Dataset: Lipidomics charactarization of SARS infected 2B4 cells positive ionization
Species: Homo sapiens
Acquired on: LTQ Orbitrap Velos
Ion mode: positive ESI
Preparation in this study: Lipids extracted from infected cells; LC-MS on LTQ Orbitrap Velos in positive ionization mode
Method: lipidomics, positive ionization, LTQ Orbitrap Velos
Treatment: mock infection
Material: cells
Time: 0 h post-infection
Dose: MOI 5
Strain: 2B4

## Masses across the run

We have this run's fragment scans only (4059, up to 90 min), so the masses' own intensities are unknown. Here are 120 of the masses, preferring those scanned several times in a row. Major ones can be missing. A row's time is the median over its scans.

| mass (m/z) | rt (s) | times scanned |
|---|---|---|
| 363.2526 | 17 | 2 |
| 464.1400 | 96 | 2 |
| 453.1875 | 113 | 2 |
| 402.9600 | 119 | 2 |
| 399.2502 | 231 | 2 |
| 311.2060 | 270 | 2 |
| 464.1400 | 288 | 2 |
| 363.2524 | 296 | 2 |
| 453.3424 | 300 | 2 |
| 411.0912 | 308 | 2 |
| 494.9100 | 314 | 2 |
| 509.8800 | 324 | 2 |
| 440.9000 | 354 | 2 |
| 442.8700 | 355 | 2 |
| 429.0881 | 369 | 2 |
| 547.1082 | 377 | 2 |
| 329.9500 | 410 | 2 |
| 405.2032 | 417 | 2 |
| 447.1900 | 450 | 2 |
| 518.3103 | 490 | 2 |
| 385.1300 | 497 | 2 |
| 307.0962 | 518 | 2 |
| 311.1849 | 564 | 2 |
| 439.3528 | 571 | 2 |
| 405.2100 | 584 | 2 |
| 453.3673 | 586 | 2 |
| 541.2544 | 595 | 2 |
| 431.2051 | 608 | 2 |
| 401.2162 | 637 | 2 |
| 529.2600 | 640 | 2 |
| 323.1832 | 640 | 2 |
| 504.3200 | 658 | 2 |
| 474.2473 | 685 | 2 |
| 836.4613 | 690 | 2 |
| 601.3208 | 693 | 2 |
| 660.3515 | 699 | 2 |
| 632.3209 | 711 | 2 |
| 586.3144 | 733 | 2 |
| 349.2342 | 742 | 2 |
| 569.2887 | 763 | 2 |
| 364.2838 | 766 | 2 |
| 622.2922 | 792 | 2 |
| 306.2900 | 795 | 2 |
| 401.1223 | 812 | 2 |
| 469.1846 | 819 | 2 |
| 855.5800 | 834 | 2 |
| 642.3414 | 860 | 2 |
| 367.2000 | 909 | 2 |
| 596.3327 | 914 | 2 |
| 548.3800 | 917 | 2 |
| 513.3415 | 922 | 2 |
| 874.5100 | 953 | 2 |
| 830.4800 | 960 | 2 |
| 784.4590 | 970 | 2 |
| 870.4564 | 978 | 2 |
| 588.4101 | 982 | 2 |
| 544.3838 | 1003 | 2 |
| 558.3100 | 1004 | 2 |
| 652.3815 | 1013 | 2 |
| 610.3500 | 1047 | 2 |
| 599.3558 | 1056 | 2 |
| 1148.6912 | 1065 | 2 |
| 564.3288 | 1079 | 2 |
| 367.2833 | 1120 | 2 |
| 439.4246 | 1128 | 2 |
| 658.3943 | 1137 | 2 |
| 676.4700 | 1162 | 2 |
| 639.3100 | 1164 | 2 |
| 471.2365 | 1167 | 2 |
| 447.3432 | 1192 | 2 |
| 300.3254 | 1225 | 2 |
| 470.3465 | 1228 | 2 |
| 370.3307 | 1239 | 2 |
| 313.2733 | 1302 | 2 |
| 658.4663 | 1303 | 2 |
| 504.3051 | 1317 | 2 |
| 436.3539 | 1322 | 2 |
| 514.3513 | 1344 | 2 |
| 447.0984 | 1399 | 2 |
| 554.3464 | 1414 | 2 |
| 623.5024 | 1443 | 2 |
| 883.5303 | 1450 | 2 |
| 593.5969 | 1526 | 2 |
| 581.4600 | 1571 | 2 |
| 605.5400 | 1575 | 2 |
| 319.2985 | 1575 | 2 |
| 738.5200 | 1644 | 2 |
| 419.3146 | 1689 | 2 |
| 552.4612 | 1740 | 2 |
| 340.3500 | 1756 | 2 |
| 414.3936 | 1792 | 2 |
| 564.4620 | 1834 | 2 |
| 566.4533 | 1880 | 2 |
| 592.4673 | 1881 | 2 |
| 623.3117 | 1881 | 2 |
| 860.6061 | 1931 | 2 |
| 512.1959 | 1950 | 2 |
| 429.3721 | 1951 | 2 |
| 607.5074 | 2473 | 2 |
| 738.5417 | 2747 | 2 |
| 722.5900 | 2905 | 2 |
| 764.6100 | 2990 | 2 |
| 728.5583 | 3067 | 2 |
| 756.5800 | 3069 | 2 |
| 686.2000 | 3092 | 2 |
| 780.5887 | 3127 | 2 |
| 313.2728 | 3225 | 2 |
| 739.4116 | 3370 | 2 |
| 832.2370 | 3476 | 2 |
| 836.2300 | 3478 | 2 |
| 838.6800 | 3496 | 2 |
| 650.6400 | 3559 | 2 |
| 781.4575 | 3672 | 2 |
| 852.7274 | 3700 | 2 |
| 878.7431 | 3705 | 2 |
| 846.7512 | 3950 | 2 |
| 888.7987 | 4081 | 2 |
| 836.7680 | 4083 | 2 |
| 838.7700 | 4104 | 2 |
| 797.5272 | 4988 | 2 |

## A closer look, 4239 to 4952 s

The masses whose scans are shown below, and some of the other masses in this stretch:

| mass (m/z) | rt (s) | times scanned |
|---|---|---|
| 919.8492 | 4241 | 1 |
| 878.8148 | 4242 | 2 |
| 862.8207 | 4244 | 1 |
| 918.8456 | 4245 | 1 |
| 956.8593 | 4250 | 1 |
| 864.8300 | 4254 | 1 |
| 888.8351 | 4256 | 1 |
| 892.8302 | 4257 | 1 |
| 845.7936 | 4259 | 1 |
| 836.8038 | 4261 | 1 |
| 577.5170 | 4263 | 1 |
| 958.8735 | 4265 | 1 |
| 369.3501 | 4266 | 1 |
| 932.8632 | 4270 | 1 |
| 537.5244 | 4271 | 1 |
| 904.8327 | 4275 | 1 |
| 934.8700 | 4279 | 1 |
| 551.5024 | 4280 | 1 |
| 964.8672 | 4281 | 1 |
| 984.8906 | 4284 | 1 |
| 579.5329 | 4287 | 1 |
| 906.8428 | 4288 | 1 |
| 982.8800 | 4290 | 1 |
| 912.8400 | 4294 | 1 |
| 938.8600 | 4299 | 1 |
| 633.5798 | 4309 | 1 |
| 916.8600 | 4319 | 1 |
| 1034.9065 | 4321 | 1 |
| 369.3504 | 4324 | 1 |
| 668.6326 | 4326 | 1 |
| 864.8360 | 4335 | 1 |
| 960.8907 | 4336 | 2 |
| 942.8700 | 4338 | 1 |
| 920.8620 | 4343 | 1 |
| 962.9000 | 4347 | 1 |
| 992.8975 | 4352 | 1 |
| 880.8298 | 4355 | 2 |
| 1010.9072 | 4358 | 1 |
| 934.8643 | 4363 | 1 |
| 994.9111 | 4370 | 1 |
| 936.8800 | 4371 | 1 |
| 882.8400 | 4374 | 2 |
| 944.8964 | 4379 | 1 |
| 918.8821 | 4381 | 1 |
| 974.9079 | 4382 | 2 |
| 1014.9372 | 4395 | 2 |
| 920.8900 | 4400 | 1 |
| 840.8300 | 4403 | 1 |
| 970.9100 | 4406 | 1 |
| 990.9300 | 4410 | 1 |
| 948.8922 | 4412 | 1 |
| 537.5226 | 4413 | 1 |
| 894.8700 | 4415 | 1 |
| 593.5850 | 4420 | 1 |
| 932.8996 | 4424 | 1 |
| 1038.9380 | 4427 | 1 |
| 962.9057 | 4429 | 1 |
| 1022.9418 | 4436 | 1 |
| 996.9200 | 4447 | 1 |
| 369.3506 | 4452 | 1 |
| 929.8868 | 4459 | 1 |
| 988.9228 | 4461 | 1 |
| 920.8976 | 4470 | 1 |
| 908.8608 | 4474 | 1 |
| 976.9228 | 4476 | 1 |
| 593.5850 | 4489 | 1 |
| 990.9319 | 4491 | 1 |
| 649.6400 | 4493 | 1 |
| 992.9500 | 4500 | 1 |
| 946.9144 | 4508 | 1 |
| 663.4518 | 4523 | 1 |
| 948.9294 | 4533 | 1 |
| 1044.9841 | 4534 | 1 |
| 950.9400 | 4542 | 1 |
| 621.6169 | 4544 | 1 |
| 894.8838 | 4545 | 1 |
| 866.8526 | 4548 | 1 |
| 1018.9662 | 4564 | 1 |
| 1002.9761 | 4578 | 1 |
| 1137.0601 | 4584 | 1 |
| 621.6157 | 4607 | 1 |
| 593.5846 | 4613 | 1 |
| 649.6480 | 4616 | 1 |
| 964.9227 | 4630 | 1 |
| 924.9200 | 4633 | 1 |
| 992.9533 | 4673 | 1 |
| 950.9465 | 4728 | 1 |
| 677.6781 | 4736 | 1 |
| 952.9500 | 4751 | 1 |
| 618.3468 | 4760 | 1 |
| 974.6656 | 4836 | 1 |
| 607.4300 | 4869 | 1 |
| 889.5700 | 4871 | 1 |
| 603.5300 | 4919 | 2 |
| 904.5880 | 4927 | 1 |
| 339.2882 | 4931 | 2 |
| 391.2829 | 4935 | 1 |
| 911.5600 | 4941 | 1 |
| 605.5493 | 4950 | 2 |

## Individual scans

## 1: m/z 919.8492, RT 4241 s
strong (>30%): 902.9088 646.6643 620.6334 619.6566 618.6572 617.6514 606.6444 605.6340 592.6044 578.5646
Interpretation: Tentative composition C58H112NO6+. The selected precursor is its M+1 isotope peak.

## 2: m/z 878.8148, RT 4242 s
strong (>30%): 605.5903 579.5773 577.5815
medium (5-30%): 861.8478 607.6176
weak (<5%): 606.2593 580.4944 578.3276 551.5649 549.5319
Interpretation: Ion formula C55H108NO6+; adduct and structure open. This scan alone may not settle the call.

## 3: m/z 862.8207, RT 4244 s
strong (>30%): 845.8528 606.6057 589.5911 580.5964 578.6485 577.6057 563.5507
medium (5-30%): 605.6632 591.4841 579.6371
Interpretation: Tentative composition C55H108NO5+.

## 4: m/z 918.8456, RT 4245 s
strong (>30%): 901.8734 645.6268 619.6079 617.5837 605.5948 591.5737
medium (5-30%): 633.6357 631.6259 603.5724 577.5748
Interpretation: Tentative composition C58H112NO6+.

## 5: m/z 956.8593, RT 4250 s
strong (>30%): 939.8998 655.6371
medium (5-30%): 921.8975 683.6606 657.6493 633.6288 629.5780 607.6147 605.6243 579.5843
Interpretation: Tentative composition C61H114NO6+.

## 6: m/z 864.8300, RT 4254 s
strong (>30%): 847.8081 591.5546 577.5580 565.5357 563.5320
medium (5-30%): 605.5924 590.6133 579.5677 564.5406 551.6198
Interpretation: Tentative composition C55H108NO5+. The selected precursor is its M+2 isotope peak.

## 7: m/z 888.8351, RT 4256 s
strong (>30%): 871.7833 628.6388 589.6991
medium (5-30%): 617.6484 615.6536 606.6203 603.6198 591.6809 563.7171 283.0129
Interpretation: Tentative composition C57H110NO5+.

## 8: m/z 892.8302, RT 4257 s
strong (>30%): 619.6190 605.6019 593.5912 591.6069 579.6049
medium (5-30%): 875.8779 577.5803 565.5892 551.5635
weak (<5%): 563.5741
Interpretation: Tentative composition C56H110NO6+.

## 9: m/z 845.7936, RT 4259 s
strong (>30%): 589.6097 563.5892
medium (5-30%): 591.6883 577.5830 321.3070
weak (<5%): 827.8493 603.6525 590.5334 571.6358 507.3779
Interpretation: Tentative composition C55H105O5+. This scan alone may not settle the call.

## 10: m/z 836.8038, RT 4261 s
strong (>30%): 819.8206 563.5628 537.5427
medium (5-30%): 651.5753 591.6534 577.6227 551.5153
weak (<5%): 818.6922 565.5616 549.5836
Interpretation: Tentative composition C53H106NO5+. This scan alone may not settle the call.

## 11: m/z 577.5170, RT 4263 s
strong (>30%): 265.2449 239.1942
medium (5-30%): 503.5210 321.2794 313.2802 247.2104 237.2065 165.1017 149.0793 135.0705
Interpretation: Tentative composition C37H69O4+. This scan alone may not settle the call.

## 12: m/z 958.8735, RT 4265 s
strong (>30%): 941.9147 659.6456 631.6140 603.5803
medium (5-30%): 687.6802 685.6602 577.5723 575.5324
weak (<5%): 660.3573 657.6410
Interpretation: Ion formula C61H116NO6+; adduct and structure open. This scan alone may not settle the call.

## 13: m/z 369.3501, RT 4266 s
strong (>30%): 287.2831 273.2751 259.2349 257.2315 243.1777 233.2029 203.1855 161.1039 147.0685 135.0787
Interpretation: Ion formula C27H45+; adduct and structure open. This scan alone may not settle the call. Some main peaks are unassigned, so the spectrum may be mixed.

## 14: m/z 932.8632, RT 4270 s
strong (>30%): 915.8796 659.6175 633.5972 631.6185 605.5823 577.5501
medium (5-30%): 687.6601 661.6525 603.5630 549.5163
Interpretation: Ion formula C59H114NO6+; adduct and structure open. This scan alone may not settle the call.

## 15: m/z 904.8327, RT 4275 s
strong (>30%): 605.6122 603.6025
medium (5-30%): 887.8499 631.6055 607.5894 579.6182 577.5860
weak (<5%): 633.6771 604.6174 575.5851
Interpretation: Tentative composition C57H110NO6+. This scan alone may not settle the call.

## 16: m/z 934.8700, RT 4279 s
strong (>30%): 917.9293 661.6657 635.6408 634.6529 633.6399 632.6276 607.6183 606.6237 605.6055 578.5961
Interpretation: Tentative composition C59H114NO6+. The selected precursor is its M+2 isotope peak.

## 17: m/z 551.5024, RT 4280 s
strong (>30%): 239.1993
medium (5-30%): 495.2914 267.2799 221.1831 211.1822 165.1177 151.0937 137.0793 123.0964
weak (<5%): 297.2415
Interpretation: Ion formula C35H67O4+; adduct and structure open. Likely class: Glycerolipids. This scan alone may not settle the call.
Peaks:
239.1993 C15H27O2+

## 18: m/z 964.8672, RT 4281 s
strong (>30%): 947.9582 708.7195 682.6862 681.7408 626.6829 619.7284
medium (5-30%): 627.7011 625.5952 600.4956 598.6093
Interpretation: Tentative composition C63H114NO5+.

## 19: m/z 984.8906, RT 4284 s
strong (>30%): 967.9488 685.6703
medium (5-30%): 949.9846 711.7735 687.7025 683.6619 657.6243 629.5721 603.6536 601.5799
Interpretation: Tentative composition C63H118NO6+.

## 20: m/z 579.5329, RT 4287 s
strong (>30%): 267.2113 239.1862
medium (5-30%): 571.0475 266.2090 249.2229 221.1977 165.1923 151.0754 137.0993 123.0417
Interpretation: Ion formula C37H71O4+; adduct and structure open. This scan alone may not settle the call.

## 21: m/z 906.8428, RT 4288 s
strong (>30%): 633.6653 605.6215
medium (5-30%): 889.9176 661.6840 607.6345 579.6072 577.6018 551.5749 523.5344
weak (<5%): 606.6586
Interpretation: Tentative composition C57H112NO6+. This scan alone may not settle the call.
Peaks:
551.5749 C37H75O2+
579.6072 C39H79O2+
605.6215 C41H81O2+
661.6840 C45H89O2+

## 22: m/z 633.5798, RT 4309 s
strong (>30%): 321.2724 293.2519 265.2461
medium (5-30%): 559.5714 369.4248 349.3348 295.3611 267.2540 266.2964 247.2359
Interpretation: Tentative composition C41H77O4+. This scan alone may not settle the call.

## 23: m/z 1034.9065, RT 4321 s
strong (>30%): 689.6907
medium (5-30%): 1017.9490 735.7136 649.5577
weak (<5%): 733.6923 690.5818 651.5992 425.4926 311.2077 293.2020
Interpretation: Ion formula C67H120NO6+; adduct and structure open. This scan alone may not settle the call.

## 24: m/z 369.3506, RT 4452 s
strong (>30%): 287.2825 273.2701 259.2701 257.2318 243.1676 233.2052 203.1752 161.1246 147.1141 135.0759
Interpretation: Ion formula C27H45+; adduct and structure open. This scan alone may not settle the call. Some main peaks are unassigned, so the spectrum may be mixed.

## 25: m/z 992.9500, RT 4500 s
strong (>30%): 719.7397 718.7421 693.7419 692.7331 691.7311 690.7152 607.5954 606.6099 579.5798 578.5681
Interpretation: Tentative composition C63H124NO6+. The selected precursor is its M+2 isotope peak.

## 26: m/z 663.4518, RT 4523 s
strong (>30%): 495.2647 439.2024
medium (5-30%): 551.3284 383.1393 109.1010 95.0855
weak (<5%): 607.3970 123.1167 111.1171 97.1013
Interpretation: [M+H]+ of C42H63O4P; probably Tris(2,4-di-tert-butylphenyl)phosphate, CC(C)(C)c1ccc(OP(=O)(Oc2ccc(C(C)(C)C)cc2C(C)(C)C)Oc2ccc(C(C)(C)C)cc2C(C)(C)C)c(C(C)(C)C)c1 or a near isomer. Likely class: Organic phosphoric acids and derivatives.
Chance of each structure for C42H63O4P [M+H]+:
Tris(2,4-di-tert-butylphenyl)phosphate, CC(C)(C)c1ccc(OP(=O)(Oc2ccc(C(C)(C)C)cc2C(C)(C)C)Oc2ccc(C(C)(C)C)cc2C(C)(C)C)c(C(C)(C)C)c1 0.43
tris(3,5-ditert-butylphenyl) phosphate, CC(C)(C)c1cc(OP(=O)(Oc2cc(C(C)(C)C)cc(C(C)(C)C)c2)Oc2cc(C(C)(C)C)cc(C(C)(C)C)c2)cc(C(C)(C)C)c1 0.03
something else 0.54
Peaks:
95.0855 C7H11+
109.1010 C8H13+
383.1393 C22H24O4P+
439.2024 C26H32O4P+
495.2647 C30H40O4P+ loss of C12H24
551.3284 C34H48O4P+ loss of C8H16

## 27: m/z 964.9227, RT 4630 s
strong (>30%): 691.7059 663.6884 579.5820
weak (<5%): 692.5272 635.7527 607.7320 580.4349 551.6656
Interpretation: Tentative composition C61H122NO6+. This scan alone may not settle the call.

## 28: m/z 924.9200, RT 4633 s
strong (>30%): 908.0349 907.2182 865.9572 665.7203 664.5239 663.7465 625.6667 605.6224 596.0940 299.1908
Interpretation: Tentative composition C59H120NO5+. The selected precursor is its M+2 isotope peak.

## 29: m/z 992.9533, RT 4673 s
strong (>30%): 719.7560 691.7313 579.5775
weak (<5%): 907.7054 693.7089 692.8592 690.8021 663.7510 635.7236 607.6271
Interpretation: Tentative composition C63H126NO6+. This scan alone may not settle the call.

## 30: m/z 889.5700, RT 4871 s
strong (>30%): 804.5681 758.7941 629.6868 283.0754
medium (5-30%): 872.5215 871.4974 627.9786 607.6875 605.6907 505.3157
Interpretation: Tentative composition C47H84O13P+. The selected precursor is its M+2 isotope peak.

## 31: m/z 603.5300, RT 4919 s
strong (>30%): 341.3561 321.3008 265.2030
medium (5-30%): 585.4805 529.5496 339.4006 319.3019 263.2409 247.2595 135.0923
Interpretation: Ion formula C39H71O4+; adduct and structure open. This scan alone may not settle the call. Some main peaks are unassigned, so the spectrum may be mixed.

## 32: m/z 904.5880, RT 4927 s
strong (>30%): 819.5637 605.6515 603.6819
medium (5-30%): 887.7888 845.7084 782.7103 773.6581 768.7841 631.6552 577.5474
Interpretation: Tentative composition C47H87NO13P+.

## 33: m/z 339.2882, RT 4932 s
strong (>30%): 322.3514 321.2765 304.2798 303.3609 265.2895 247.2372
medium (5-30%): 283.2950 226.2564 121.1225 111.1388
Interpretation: Ion formula C21H39O3+; adduct and structure open. This scan alone may not settle the call. Some main peaks are unassigned, so the spectrum may be mixed.

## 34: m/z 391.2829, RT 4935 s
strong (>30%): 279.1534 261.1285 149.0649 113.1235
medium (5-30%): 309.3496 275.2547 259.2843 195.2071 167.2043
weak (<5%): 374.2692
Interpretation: Tentative composition C24H39O4+. This scan alone may not settle the call. Some main peaks are unassigned, so the spectrum may be mixed.

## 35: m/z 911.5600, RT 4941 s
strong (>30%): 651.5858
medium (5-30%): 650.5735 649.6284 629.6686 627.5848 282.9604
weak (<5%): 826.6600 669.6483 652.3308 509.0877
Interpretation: Tentatively the lipid PI 40:6 (C49H83O13P, [M+H]+). This scan alone may not settle the call.
Peaks:
649.6284 C46H81O+

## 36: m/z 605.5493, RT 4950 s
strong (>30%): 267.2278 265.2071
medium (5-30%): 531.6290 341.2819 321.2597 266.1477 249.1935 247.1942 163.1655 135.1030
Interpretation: Tentative composition C39H73O4+. This scan alone may not settle the call.

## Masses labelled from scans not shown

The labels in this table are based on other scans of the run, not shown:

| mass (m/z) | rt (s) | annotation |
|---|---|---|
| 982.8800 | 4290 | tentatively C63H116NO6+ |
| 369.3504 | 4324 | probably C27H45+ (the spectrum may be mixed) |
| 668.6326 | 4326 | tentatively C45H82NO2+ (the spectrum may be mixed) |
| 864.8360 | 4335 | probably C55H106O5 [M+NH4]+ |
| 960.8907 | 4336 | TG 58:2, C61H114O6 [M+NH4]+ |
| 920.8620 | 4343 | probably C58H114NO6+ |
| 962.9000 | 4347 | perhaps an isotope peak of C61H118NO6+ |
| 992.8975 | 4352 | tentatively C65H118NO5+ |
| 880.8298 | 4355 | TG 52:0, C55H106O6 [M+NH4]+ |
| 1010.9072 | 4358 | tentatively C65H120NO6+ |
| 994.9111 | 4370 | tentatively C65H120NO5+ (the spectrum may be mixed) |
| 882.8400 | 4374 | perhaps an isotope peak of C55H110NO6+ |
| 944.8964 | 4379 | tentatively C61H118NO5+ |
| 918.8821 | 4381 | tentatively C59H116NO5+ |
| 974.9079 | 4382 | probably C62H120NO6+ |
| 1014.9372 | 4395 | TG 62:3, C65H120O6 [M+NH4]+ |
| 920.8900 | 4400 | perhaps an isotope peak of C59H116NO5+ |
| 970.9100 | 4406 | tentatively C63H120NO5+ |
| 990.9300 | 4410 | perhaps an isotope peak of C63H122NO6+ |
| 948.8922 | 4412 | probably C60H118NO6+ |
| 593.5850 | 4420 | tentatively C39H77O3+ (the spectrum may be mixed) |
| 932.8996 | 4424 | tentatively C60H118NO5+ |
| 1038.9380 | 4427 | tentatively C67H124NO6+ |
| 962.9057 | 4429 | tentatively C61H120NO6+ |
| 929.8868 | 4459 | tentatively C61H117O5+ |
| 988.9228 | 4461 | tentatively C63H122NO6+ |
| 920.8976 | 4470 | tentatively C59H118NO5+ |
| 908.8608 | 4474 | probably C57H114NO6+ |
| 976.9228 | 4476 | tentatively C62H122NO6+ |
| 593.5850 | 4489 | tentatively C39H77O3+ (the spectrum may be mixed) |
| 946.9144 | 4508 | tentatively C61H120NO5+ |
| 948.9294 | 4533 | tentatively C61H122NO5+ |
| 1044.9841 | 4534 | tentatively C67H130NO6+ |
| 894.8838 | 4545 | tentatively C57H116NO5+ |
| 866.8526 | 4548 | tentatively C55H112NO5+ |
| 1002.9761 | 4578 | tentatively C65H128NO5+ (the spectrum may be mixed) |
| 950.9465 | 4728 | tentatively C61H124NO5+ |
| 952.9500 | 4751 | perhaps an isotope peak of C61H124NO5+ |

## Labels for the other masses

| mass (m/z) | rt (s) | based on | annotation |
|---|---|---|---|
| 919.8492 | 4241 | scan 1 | perhaps an isotope peak of C58H112NO6+ |
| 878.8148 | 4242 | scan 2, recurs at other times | probably C55H108NO6+ (perhaps background, or a peak's tail) |
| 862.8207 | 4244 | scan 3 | tentatively C55H108NO5+ |
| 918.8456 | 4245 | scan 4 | tentatively C58H112NO6+ |
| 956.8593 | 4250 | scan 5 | tentatively C61H114NO6+ |
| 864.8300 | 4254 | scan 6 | perhaps an isotope peak of C55H108NO5+ |
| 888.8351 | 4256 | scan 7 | tentatively C57H110NO5+ |
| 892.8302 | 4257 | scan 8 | tentatively C56H110NO6+ |
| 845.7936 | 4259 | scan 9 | tentatively C55H105O5+ |
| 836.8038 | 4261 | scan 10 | tentatively C53H106NO5+ |
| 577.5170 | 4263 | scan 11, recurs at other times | tentatively C37H69O4+ (perhaps background, or a peak's tail) |
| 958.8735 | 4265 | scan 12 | probably C61H116NO6+ |
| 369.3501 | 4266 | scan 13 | probably C27H45+ (the spectrum may be mixed) |
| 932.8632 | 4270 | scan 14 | probably C59H114NO6+ |
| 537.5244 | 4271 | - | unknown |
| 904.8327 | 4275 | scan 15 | tentatively C57H110NO6+ |
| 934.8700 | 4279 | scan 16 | perhaps an isotope peak of C59H114NO6+ |
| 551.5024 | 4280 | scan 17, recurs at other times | probably C35H67O4+ (perhaps background, or a peak's tail) |
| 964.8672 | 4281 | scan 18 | tentatively C63H114NO5+ |
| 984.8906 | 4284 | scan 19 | tentatively C63H118NO6+ |
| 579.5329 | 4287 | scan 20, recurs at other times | probably C37H71O4+ (perhaps background, or a peak's tail) |
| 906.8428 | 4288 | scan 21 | tentatively C57H112NO6+ |
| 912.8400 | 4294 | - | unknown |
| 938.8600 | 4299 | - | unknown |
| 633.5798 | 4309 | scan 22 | tentatively C41H77O4+ |
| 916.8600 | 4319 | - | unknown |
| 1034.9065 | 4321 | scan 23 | probably C67H120NO6+ |
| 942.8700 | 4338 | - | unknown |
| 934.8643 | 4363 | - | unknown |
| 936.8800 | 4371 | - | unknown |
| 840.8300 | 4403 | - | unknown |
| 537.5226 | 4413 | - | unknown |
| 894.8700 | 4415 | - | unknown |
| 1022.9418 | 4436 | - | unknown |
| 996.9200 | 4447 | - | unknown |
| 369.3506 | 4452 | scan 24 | probably C27H45+ (the spectrum may be mixed) |
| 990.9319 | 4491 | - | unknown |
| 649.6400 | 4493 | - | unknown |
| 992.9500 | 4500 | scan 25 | perhaps an isotope peak of C63H124NO6+ |
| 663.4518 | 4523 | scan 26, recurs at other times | likely Tris(2,4-di-tert-butylphenyl)phosphate or an isomer, C42H63O4P [M+H]+, usually a lab contaminant (perhaps background, or a peak's tail) |
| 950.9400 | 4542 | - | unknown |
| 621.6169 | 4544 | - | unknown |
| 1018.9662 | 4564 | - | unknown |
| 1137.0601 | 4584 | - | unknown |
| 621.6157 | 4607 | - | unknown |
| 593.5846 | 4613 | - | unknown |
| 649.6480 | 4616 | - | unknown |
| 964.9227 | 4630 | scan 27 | tentatively C61H122NO6+ |
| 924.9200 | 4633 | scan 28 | perhaps an isotope peak of C59H120NO5+ |
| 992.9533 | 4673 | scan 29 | tentatively C63H126NO6+ |
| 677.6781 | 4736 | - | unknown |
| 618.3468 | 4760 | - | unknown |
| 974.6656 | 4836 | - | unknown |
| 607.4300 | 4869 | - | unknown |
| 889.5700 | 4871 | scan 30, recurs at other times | perhaps an isotope peak of C47H84O13P+ (perhaps background, or a peak's tail) |
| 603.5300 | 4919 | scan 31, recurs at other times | probably C39H71O4+ (the spectrum may be mixed) (perhaps background, or a peak's tail) |
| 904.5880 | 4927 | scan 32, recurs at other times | tentatively C47H87NO13P+ (perhaps background, or a peak's tail) |
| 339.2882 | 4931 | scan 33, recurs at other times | probably C21H39O3+ (the spectrum may be mixed) (perhaps background, or a peak's tail) |
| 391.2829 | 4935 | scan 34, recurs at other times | tentatively C24H39O4+ (the spectrum may be mixed) (perhaps background, or a peak's tail) |
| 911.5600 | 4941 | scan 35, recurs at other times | tentatively PI 40:6, C49H83O13P [M+H]+ (perhaps background, or a peak's tail) |
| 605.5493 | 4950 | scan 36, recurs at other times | tentatively C39H73O4+ (perhaps background, or a peak's tail) |